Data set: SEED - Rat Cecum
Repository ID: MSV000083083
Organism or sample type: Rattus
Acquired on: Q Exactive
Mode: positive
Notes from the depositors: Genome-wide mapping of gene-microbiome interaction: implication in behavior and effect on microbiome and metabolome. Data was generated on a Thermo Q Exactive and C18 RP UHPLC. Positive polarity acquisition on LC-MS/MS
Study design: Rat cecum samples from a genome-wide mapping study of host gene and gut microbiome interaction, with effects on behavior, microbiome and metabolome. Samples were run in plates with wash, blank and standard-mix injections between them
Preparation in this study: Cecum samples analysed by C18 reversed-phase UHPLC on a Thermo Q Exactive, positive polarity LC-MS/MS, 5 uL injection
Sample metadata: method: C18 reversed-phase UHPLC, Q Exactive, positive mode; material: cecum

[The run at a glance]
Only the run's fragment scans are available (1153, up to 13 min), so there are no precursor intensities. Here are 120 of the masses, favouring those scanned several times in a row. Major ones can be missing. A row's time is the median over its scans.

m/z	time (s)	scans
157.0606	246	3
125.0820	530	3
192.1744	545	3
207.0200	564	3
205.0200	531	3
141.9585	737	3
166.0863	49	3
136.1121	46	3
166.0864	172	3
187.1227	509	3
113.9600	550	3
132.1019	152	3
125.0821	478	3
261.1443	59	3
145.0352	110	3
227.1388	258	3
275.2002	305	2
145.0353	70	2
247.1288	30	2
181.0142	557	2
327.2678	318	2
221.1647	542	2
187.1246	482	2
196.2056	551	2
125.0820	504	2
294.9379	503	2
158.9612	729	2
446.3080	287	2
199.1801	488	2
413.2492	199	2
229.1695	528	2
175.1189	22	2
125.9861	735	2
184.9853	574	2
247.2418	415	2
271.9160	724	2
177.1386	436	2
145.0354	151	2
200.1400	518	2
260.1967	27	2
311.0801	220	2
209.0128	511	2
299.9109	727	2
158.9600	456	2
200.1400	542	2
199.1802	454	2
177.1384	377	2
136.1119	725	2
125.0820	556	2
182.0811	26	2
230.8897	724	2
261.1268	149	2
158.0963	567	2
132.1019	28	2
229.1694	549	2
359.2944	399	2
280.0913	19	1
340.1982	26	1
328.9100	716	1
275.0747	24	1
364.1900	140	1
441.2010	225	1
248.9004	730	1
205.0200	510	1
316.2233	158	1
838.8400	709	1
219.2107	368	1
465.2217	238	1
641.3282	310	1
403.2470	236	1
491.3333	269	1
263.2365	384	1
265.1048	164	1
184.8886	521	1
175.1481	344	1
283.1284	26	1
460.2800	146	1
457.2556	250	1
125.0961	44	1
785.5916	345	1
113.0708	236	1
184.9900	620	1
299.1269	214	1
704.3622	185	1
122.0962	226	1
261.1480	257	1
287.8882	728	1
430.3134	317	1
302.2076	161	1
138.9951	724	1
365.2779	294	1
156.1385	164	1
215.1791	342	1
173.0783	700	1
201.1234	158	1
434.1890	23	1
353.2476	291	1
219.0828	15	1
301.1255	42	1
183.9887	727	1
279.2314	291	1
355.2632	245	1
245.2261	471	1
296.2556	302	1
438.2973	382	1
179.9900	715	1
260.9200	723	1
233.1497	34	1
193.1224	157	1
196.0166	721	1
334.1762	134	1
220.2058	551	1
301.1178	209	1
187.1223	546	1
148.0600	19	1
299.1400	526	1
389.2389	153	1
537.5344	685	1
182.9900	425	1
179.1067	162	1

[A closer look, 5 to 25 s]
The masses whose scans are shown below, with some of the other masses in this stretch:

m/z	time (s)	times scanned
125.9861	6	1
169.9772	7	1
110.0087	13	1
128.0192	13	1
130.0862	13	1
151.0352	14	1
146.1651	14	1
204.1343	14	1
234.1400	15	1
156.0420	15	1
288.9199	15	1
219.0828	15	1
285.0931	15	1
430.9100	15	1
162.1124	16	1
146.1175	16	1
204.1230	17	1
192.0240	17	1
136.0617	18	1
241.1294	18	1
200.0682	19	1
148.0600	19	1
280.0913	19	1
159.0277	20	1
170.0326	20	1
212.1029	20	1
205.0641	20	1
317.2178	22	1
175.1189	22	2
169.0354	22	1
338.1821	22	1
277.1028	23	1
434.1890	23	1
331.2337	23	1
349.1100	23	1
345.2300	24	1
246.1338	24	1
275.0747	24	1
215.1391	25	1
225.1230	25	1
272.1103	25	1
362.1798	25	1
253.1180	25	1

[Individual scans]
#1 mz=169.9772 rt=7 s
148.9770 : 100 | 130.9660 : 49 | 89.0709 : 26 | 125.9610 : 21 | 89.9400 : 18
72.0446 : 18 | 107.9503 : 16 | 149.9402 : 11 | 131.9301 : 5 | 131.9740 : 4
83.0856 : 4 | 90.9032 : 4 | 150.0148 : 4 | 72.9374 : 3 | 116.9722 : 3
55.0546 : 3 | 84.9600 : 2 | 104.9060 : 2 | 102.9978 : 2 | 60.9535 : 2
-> Reads as inorganic or metal-containing ion. Estimated probability 0.80.

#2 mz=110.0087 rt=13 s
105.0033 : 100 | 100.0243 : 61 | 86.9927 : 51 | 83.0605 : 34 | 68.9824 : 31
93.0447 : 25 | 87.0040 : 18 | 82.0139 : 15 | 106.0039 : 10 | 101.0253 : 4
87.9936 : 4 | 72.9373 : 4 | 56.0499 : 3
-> Likely magnesium adduct ion: MgC3H4NO2+. Estimated probability 0.80.

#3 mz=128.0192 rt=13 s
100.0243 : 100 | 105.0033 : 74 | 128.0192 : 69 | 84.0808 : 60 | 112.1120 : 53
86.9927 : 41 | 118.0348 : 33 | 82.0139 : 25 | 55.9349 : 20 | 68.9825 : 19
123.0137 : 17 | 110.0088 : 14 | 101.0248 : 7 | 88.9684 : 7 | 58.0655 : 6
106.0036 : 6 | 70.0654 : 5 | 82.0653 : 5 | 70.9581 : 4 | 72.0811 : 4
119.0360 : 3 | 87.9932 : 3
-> Likely magnesium adduct ion: MgC3H6NO3+. Estimated probability 0.86.

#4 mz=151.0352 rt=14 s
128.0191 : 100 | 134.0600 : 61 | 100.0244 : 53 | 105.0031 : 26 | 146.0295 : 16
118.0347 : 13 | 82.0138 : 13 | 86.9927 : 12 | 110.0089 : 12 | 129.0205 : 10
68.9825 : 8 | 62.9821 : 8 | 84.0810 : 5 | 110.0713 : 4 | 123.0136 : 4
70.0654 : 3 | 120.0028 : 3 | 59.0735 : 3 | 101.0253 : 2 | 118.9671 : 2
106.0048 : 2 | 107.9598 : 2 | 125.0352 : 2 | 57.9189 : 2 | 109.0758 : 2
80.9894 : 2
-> Likely magnesium adduct ion: MgC5H7N2O2+. Estimated probability 0.65.

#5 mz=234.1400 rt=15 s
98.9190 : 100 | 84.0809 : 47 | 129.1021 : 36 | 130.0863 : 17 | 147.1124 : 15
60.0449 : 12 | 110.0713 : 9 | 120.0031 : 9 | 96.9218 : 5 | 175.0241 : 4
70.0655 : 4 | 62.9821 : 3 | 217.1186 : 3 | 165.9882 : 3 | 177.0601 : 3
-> Small ions: 129.1021 C6H13N2O+.

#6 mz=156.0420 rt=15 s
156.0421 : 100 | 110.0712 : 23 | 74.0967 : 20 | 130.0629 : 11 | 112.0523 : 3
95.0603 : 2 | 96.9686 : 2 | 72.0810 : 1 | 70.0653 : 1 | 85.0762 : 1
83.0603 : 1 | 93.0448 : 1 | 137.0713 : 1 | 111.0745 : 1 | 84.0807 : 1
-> Reads as inorganic or metal-containing ion. This scan alone may not settle the call. Estimated probability 0.78.

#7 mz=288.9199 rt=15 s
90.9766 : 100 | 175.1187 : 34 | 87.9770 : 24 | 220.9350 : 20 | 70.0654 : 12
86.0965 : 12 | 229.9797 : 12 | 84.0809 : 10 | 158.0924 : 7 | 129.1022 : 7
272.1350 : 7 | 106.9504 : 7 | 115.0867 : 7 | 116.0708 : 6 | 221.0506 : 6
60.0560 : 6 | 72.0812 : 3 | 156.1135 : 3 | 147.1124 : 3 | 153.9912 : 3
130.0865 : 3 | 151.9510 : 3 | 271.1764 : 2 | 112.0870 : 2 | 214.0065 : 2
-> Reads as inorganic or metal-containing ion. This scan alone may not settle the call. Estimated probability 0.77.

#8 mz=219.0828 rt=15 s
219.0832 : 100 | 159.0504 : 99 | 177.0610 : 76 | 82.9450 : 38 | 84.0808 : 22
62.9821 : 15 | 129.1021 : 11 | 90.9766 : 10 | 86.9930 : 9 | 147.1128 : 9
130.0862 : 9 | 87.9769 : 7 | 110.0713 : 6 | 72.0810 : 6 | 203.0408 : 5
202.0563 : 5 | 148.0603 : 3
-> Not annotated.

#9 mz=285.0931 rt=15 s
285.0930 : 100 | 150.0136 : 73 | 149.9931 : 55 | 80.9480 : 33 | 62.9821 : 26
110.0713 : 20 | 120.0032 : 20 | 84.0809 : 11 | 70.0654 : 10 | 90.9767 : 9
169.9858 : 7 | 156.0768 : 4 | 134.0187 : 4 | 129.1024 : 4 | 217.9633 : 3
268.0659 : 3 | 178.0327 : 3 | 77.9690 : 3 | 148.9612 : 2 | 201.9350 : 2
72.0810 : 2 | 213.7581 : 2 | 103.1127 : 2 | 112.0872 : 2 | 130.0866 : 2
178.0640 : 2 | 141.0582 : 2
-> Small ions: 84.0809 C5H10N+, 70.0654 C4H8N+.

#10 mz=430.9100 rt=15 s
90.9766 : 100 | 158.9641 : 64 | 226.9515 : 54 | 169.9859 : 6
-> Reads as salt cluster ion. Estimated probability 0.80.

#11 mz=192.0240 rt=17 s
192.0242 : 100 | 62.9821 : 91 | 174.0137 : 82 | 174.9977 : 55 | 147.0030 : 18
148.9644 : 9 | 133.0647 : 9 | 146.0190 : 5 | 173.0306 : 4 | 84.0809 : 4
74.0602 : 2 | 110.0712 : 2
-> Losses from the precursor: NH3 to 174.9977, H2O to 174.0137, CH3NO to 147.0030, C5H7NO3 to 62.9821.

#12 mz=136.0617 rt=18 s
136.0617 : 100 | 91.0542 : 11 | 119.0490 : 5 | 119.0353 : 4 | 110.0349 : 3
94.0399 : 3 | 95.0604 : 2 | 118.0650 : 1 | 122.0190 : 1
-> Composition C5H6N5+; not identified further.

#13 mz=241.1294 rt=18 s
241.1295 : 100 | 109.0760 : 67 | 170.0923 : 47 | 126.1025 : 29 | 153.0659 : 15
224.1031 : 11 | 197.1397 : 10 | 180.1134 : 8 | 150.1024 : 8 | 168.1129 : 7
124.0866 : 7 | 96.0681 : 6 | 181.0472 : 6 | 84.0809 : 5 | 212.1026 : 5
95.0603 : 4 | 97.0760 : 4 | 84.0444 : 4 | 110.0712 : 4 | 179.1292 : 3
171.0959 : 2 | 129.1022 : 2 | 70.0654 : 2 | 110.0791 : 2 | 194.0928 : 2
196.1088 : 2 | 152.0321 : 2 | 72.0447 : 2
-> [M+H]+ of Anserine (C10H16N4O3); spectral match. Cn1cncc1CC(NC(=O)CCN)C(=O)O.
Peaks: 241.1295 precursor | 224.1031 C10H14N3O3+ loss of NH3 | 212.1026 C9H14N3O3+ loss of CH3N | 197.1397 C9H17N4O+ loss of CO2 | 194.0928 C9H12N3O2+ loss of CH5NO | 180.1134 C9H14N3O+ loss of CH3NO2 | 179.1292 C9H15N4+ loss of CH2O3 | 170.0923 C7H12N3O2+ loss of C3H5NO | 168.1129 C8H14N3O+ loss of C2H3NO2 | 153.0659 C7H9N2O2+ loss of C3H8N2O | 150.1024 C8H12N3+ loss of C2H5NO3 | 126.1025 C6H12N3+ loss of C4H5NO3 | 124.0866 C6H10N3+ loss of C4H7NO3 | 110.0712 C5H8N3+ histidine immonium | 109.0760 C6H9N2+ loss of C4H8N2O3 | 97.0760 C5H9N2+ loss of C5H8N2O3 | 95.0603 C5H7N2+ loss of C5H10N2O3 | 72.0447 C3H6NO+ loss of C7H11N3O2

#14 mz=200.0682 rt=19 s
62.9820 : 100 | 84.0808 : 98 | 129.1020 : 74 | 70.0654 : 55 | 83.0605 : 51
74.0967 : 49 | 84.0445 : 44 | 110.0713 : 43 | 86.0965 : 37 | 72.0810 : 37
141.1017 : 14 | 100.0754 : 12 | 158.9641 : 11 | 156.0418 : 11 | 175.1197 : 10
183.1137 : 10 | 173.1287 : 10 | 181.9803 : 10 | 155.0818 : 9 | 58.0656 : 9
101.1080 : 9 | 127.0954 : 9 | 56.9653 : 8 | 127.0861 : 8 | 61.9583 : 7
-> Ion C7H15KNO3+, likely [M+K]+ of C7H15NO3; structure open. Another ion of the same compound would help confirm this. Estimated probability 0.77.
Peaks: 156.0418 C5H11KNO2+ loss of C2H4O | 100.0754 C5H10NO+ loss of C2H5KO2 | 86.0965 C5H12N+ loss of C2H3KO3 | 84.0808 C5H10N+ loss of C2H5KO3 | 84.0445 C4H6NO+ | 74.0967 C4H12N+ loss of C3H3KO3 | 72.0810 C4H10N+ loss of C3H5KO3 | 70.0654 C4H8N+ loss of C3H7KO3 | 58.0656 C3H8N+ loss of C4H7KO3

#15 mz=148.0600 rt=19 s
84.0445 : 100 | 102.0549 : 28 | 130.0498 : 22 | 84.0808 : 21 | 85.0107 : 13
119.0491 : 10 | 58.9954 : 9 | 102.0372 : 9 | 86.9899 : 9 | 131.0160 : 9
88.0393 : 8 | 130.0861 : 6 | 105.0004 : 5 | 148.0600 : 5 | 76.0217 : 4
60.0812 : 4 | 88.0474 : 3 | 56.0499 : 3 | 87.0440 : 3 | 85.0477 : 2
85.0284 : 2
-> C5H9NO4, seen as [M+H]+; assigned to glutamic acid, NC(CCC(=O)O)C(=O)O. Estimated probability 0.92. Likely class: Carboxylic acids and derivatives.
Candidates for C5H9NO4 [M+H]+, with the chance of each: glutamic acid, NC(CCC(=O)O)C(=O)O 0.92 | other 0.08
Peaks: 148.0600 precursor | 130.0498 C5H8NO3+ loss of H2O | 102.0549 C4H8NO2+ loss of CH2O2 | 88.0393 C3H6NO2+ loss of C2H4O2 | 84.0445 C4H6NO+ loss of CH2O2 + H2O

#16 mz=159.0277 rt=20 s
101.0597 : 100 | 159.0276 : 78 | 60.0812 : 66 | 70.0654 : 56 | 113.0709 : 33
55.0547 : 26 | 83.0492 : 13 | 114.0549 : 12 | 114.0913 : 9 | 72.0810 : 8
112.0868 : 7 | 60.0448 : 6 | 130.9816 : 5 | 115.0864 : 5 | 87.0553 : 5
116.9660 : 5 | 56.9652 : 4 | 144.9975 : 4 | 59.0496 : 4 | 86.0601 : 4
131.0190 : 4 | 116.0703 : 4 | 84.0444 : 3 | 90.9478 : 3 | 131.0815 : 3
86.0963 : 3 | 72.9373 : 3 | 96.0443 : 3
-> Small ions: 83.0492 C5H7O+, 55.0547 C4H7+.

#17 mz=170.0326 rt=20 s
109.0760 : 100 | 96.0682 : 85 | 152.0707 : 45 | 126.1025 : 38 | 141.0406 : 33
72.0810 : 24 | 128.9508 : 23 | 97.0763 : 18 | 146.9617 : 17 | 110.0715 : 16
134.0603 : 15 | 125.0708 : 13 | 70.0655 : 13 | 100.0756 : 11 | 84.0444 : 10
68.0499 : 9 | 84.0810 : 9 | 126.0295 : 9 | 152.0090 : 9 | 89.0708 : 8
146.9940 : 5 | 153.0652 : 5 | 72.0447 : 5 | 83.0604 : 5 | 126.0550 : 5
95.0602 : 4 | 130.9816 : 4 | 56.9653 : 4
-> Tentative composition C4H9KN3O2+. Another ion of the same compound would help confirm this. Much of the strong signal is not assigned to this ion.

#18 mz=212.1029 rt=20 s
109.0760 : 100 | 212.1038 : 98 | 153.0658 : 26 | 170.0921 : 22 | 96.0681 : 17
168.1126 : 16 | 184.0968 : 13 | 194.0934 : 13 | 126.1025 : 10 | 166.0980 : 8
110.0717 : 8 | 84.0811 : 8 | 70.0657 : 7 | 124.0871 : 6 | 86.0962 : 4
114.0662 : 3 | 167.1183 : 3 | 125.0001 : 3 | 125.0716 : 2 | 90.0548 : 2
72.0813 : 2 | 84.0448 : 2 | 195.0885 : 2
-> Tentatively N-Acetyl-3-methylhistidine, CC(=O)NC(Cc1cncn1C)C(=O)O (C9H13N3O3, [M+H]+). Estimated probability 0.69.
Candidates for C9H13N3O3 [M+H]+, with the chance of each: N-Acetyl-3-methylhistidine, CC(=O)NC(Cc1cncn1C)C(=O)O 0.69 | N-Acetyl-1-methyl-histidine, CC(=O)NC(Cc1cn(C)cn1)C(=O)O 0.07 | other 0.24
Peaks: 212.1038 precursor | 170.0921 C7H12N3O2+ loss of C2H2O | 168.1126 C8H14N3O+ loss of CO2 | 166.0980 C8H12N3O+ loss of CH2O2 | 153.0658 C7H9N2O2+ loss of C2H5NO | 126.1025 C6H12N3+ loss of C3H2O3 | 124.0871 C6H10N3+ loss of C3H4O3 | 110.0717 C5H8N3+ loss of C4H6O3 | 109.0760 C6H9N2+ loss of C3H5NO3 | 86.0962 C5H12N+ loss of C4H2N2O3 | 84.0811 C5H10N+ loss of C4H4N2O3 | 70.0657 C4H8N+ loss of C5H6N2O3

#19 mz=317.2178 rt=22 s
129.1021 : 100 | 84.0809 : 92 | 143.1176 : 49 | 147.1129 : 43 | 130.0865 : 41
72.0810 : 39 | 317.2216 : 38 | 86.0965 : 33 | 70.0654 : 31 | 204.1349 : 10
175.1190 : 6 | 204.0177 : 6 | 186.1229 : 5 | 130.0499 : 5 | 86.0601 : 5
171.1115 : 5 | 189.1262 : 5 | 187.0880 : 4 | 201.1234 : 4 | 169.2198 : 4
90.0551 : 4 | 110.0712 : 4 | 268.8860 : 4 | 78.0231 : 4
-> Ion C14H29N4O4+, likely [M+H]+ of C14H28N4O4; structure open. Estimated probability 0.97.
Candidates for C14H28N4O4 [M+H]+, with the chance of each: leucylglycyllysine, CC(C)CC(N)C(=O)NCC(=O)NC(CCCCN)C(=O)O 0.09 | isoleucylglycyllysine, CCC(C)C(N)C(=O)NCC(=O)NC(CCCCN)C(=O)O 0.07 | glycylisoleucyllysine, CCC(C)C(NC(=O)CN)C(=O)NC(CCCCN)C(=O)O 0.04 | other 0.80
Peaks: 317.2216 precursor | 204.1349 C8H18N3O3+ loss of C6H11NO | 201.1234 C9H17N2O3+ loss of C5H12N2O | 186.1229 C8H16N3O2+ loss of C6H13NO2 | 175.1190 C6H15N4O2+ loss of C8H14O2 | 147.1129 C6H15N2O2+ loss of C8H14N2O2 | 143.1176 C7H15N2O+ loss of C7H14N2O3 | 130.0865 C6H12NO2+ loss of C8H17N3O2 | 130.0499 C5H8NO3+ loss of C9H21N3O | 129.1021 C6H13N2O+ loss of C8H16N2O3 | 90.0551 C3H8NO2+ | 86.0965 C5H12N+ | 86.0601 C4H8NO+ | 84.0809 C5H10N+ | 72.0810 C4H10N+ | 70.0654 C4H8N+

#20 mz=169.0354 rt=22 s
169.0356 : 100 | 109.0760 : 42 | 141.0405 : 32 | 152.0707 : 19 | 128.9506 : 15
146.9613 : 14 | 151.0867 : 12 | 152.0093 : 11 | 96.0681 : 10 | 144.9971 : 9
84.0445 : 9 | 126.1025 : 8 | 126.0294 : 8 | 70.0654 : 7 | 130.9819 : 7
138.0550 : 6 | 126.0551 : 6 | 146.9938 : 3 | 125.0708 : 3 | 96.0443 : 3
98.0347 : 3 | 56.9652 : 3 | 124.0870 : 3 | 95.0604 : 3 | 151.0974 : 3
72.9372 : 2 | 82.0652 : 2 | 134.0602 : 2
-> Composition C5H5N4O3+; not identified further.

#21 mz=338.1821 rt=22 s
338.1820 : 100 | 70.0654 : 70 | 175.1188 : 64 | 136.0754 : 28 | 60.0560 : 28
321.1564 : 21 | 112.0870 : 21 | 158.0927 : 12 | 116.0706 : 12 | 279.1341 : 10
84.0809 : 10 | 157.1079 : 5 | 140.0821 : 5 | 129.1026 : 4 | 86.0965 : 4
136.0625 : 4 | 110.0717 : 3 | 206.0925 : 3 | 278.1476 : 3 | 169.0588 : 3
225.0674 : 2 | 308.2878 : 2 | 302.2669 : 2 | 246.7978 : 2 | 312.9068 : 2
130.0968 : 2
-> [M+H]+ of C15H23N5O4; a weak lead is Arginyltyrosine, N=C(N)NCCCC(N)C(=O)NC(Cc1ccc(O)cc1)C(=O)O or something close to it. Estimated probability 0.51. Likely class: Carboxylic acids and derivatives.
Candidates for C15H23N5O4 [M+H]+, with the chance of each: Arginyltyrosine, N=C(N)NCCCC(N)C(=O)NC(Cc1ccc(O)cc1)C(=O)O 0.25 | Kyotorphin, N=C(N)NCCCC(NC(=O)C(N)Cc1ccc(O)cc1)C(=O)O 0.10 | other 0.65
Peaks: 338.1820 precursor | 321.1564 C15H21N4O4+ loss of NH3 | 279.1341 C14H19N2O4+ loss of CH5N3 | 206.0925 C10H12N3O2+ loss of C5H12N2O2 | 175.1188 C6H15N4O2+ loss of C9H9NO2 | 158.0927 C6H12N3O2+ loss of C9H12N2O2 | 157.1079 C6H13N4O+ loss of C9H11NO3 | 140.0821 C6H10N3O+ loss of C9H14N2O3 | 136.0754 C8H10NO+ | 136.0625 C5H6N5+ | 129.1026 C6H13N2O+ | 116.0706 C5H10NO2+ | 112.0870 C5H10N3+ | 110.0717 C5H8N3+ | 86.0965 C5H12N+ | 84.0809 C5H10N+ | 70.0654 C4H8N+

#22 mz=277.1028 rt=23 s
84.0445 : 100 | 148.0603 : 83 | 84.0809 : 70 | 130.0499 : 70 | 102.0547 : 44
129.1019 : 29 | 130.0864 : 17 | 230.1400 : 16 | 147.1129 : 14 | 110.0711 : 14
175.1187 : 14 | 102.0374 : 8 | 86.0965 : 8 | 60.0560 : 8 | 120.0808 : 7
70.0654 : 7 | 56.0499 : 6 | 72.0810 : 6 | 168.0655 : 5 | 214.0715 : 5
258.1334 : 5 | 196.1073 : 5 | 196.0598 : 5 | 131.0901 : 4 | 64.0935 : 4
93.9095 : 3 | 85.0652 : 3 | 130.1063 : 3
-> Tentatively .gamma.-Glutamyl-L-glutamic Acid, NC(CCC(=O)NC(CCC(=O)O)C(=O)O)C(=O)O (C10H16N2O7, [M+H]+). Estimated probability 0.62.
Candidates for C10H16N2O7 [M+H]+, with the chance of each: .gamma.-Glutamyl-L-glutamic Acid, NC(CCC(=O)NC(CCC(=O)O)C(=O)O)C(=O)O 0.62 | Glu-glu, NC(CCC(=O)O)C(=O)NC(CCC(=O)O)C(=O)O 0.06 | other 0.32
Peaks: 214.0715 C9H12NO5+ loss of CH5NO2 | 196.0598 C9H10NO4+ | 168.0655 C8H10NO3+ loss of C2H7NO4 | 148.0603 C5H10NO4+ loss of C5H7NO3 | 147.1129 C6H15N2O2+ loss of C4H2O5 | 130.0864 C6H12NO2+ loss of C4H5NO5 | 130.0499 C5H8NO3+ loss of C5H9NO4 | 129.1019 C6H13N2O+ loss of C4H4O6 | 120.0808 C8H10N+ loss of C2H7NO7 | 102.0547 C4H8NO2+ loss of C6H9NO5 | 86.0965 C5H12N+ loss of C5H5NO7 | 84.0809 C5H10N+ loss of C5H7NO7 | 84.0445 C4H6NO+ loss of C6H11NO6 | 72.0810 C4H10N+ | 70.0654 C4H8N+ | 56.0499 C3H6N+

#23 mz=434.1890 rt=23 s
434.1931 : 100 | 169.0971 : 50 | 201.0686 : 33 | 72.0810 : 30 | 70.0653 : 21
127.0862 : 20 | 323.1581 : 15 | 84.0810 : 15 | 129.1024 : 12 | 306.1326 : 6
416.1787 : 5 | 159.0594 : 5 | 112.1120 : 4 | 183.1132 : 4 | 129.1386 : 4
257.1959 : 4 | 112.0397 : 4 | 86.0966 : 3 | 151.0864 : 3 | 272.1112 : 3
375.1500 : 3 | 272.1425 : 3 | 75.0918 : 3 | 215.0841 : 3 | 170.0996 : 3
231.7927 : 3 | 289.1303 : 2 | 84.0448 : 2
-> Losses from the precursor: H2O to 416.1787. Small ions: 169.0971 C8H13N2O2+, 151.0864 C8H11N2O+, 129.1386 C7H17N2+, 129.1024 C6H13N2O+, 112.1120 C7H14N+, 112.0397 C5H6NO2+, 86.0966 C5H12N+, 84.0810 C5H10N+, 75.0918 C3H11N2+, 72.0810 C4H10N+, 70.0653 C4H8N+.

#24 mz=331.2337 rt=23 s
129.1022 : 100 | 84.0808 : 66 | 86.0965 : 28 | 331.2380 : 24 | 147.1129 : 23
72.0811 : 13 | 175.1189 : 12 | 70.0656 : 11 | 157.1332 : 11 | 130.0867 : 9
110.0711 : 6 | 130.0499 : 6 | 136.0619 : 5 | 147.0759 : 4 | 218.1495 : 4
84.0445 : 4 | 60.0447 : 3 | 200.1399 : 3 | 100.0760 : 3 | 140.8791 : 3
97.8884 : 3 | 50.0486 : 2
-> [M+H]+ of C15H30N4O4; a weak lead is alanylisoleucyllysine, CCC(C)C(NC(=O)C(C)N)C(=O)NC(CCCCN)C(=O)O or something close to it. Estimated probability 0.52.
Peaks: 218.1495 C9H20N3O3+ loss of C6H11NO | 175.1189 C6H15N4O2+ loss of C9H16O2 | 157.1332 C8H17N2O+ loss of C7H14N2O3 | 147.1129 C6H15N2O2+ loss of C9H16N2O2 | 147.0759 C5H11N2O3+ loss of C10H20N2O | 130.0867 C6H12NO2+ | 130.0499 C5H8NO3+ | 129.1022 C6H13N2O+ | 110.0711 C5H8N3+ | 86.0965 C5H12N+ | 84.0808 C5H10N+ | 72.0811 C4H10N+ | 70.0656 C4H8N+

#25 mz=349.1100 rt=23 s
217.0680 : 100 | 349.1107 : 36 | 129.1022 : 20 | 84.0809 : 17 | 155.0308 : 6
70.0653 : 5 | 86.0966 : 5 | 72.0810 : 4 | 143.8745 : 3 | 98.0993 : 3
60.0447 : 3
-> Losses from the precursor: C5H8O4 to 217.0680. Small ions: 129.1022 C6H13N2O+, 84.0809 C5H10N+, 70.0653 C4H8N+.

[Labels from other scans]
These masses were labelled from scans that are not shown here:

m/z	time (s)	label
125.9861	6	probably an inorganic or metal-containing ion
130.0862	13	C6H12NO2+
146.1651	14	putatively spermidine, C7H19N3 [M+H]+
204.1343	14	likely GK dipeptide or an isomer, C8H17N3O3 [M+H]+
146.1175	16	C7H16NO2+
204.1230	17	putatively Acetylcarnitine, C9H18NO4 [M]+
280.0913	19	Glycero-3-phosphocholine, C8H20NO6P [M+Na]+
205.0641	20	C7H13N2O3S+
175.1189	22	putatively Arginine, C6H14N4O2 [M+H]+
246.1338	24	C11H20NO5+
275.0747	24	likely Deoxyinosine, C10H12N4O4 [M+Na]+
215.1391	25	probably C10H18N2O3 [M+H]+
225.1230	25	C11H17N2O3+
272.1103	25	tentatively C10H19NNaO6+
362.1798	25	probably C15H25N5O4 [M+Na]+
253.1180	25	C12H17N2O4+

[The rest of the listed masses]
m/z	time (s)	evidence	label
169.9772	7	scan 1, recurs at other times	probably an inorganic or metal-containing ion (perhaps background, or a peak's tail)
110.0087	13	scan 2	probably a magnesium adduct ion
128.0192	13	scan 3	probably a magnesium adduct ion
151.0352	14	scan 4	probably a magnesium adduct ion
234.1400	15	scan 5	unlabelled
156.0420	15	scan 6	probably an inorganic or metal-containing ion
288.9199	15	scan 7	probably an inorganic or metal-containing ion
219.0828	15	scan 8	unlabelled
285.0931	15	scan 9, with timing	probably [M+2Na-H]+ of the molecule that gives 241.1294 (putatively Anserine)
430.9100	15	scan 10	probably a salt cluster ion
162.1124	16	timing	probably [M+H]+ of the molecule that gives 200.0682 (C7H15NO3)
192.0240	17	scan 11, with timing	probably [M+2Na-H]+ of the molecule that gives 148.0600 (glutamic acid)
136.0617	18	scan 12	probably C5H6N5+
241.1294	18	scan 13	putatively Anserine, C10H16N4O3 [M+H]+
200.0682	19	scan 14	probably C7H15NO3 [M+K]+
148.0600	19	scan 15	glutamic acid, C5H9NO4 [M+H]+
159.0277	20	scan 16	unlabelled
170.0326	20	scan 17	tentatively C4H9KN3O2+ (the spectrum may be mixed)
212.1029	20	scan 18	tentatively N-Acetyl-3-methylhistidine, C9H13N3O3 [M+H]+
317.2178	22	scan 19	probably C14H28N4O4 [M+H]+
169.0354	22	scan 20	probably C5H5N4O3+
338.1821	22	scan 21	tentatively Arginyltyrosine or an isomer, C15H23N5O4 [M+H]+
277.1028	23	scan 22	tentatively .gamma.-Glutamyl-L-glutamic Acid, C10H16N2O7 [M+H]+
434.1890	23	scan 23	unlabelled
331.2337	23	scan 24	tentatively alanylisoleucyllysine or an isomer, C15H30N4O4 [M+H]+
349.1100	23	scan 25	unlabelled
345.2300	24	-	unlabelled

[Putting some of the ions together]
- At 18 s, 2 masses probably come from one molecule, putatively Anserine (C10H16N4O3): 241.1294 [M+H]+ and 285.0931 [M+2Na-H]+.
- At 19 s, 2 masses probably come from one molecule, C7H15NO3: 200.0682 [M+K]+ and 162.1124 [M+H]+.
- At 19 s, 2 masses probably come from one molecule, glutamic acid (C5H9NO4): 148.0600 [M+H]+ and 192.0240 [M+2Na-H]+.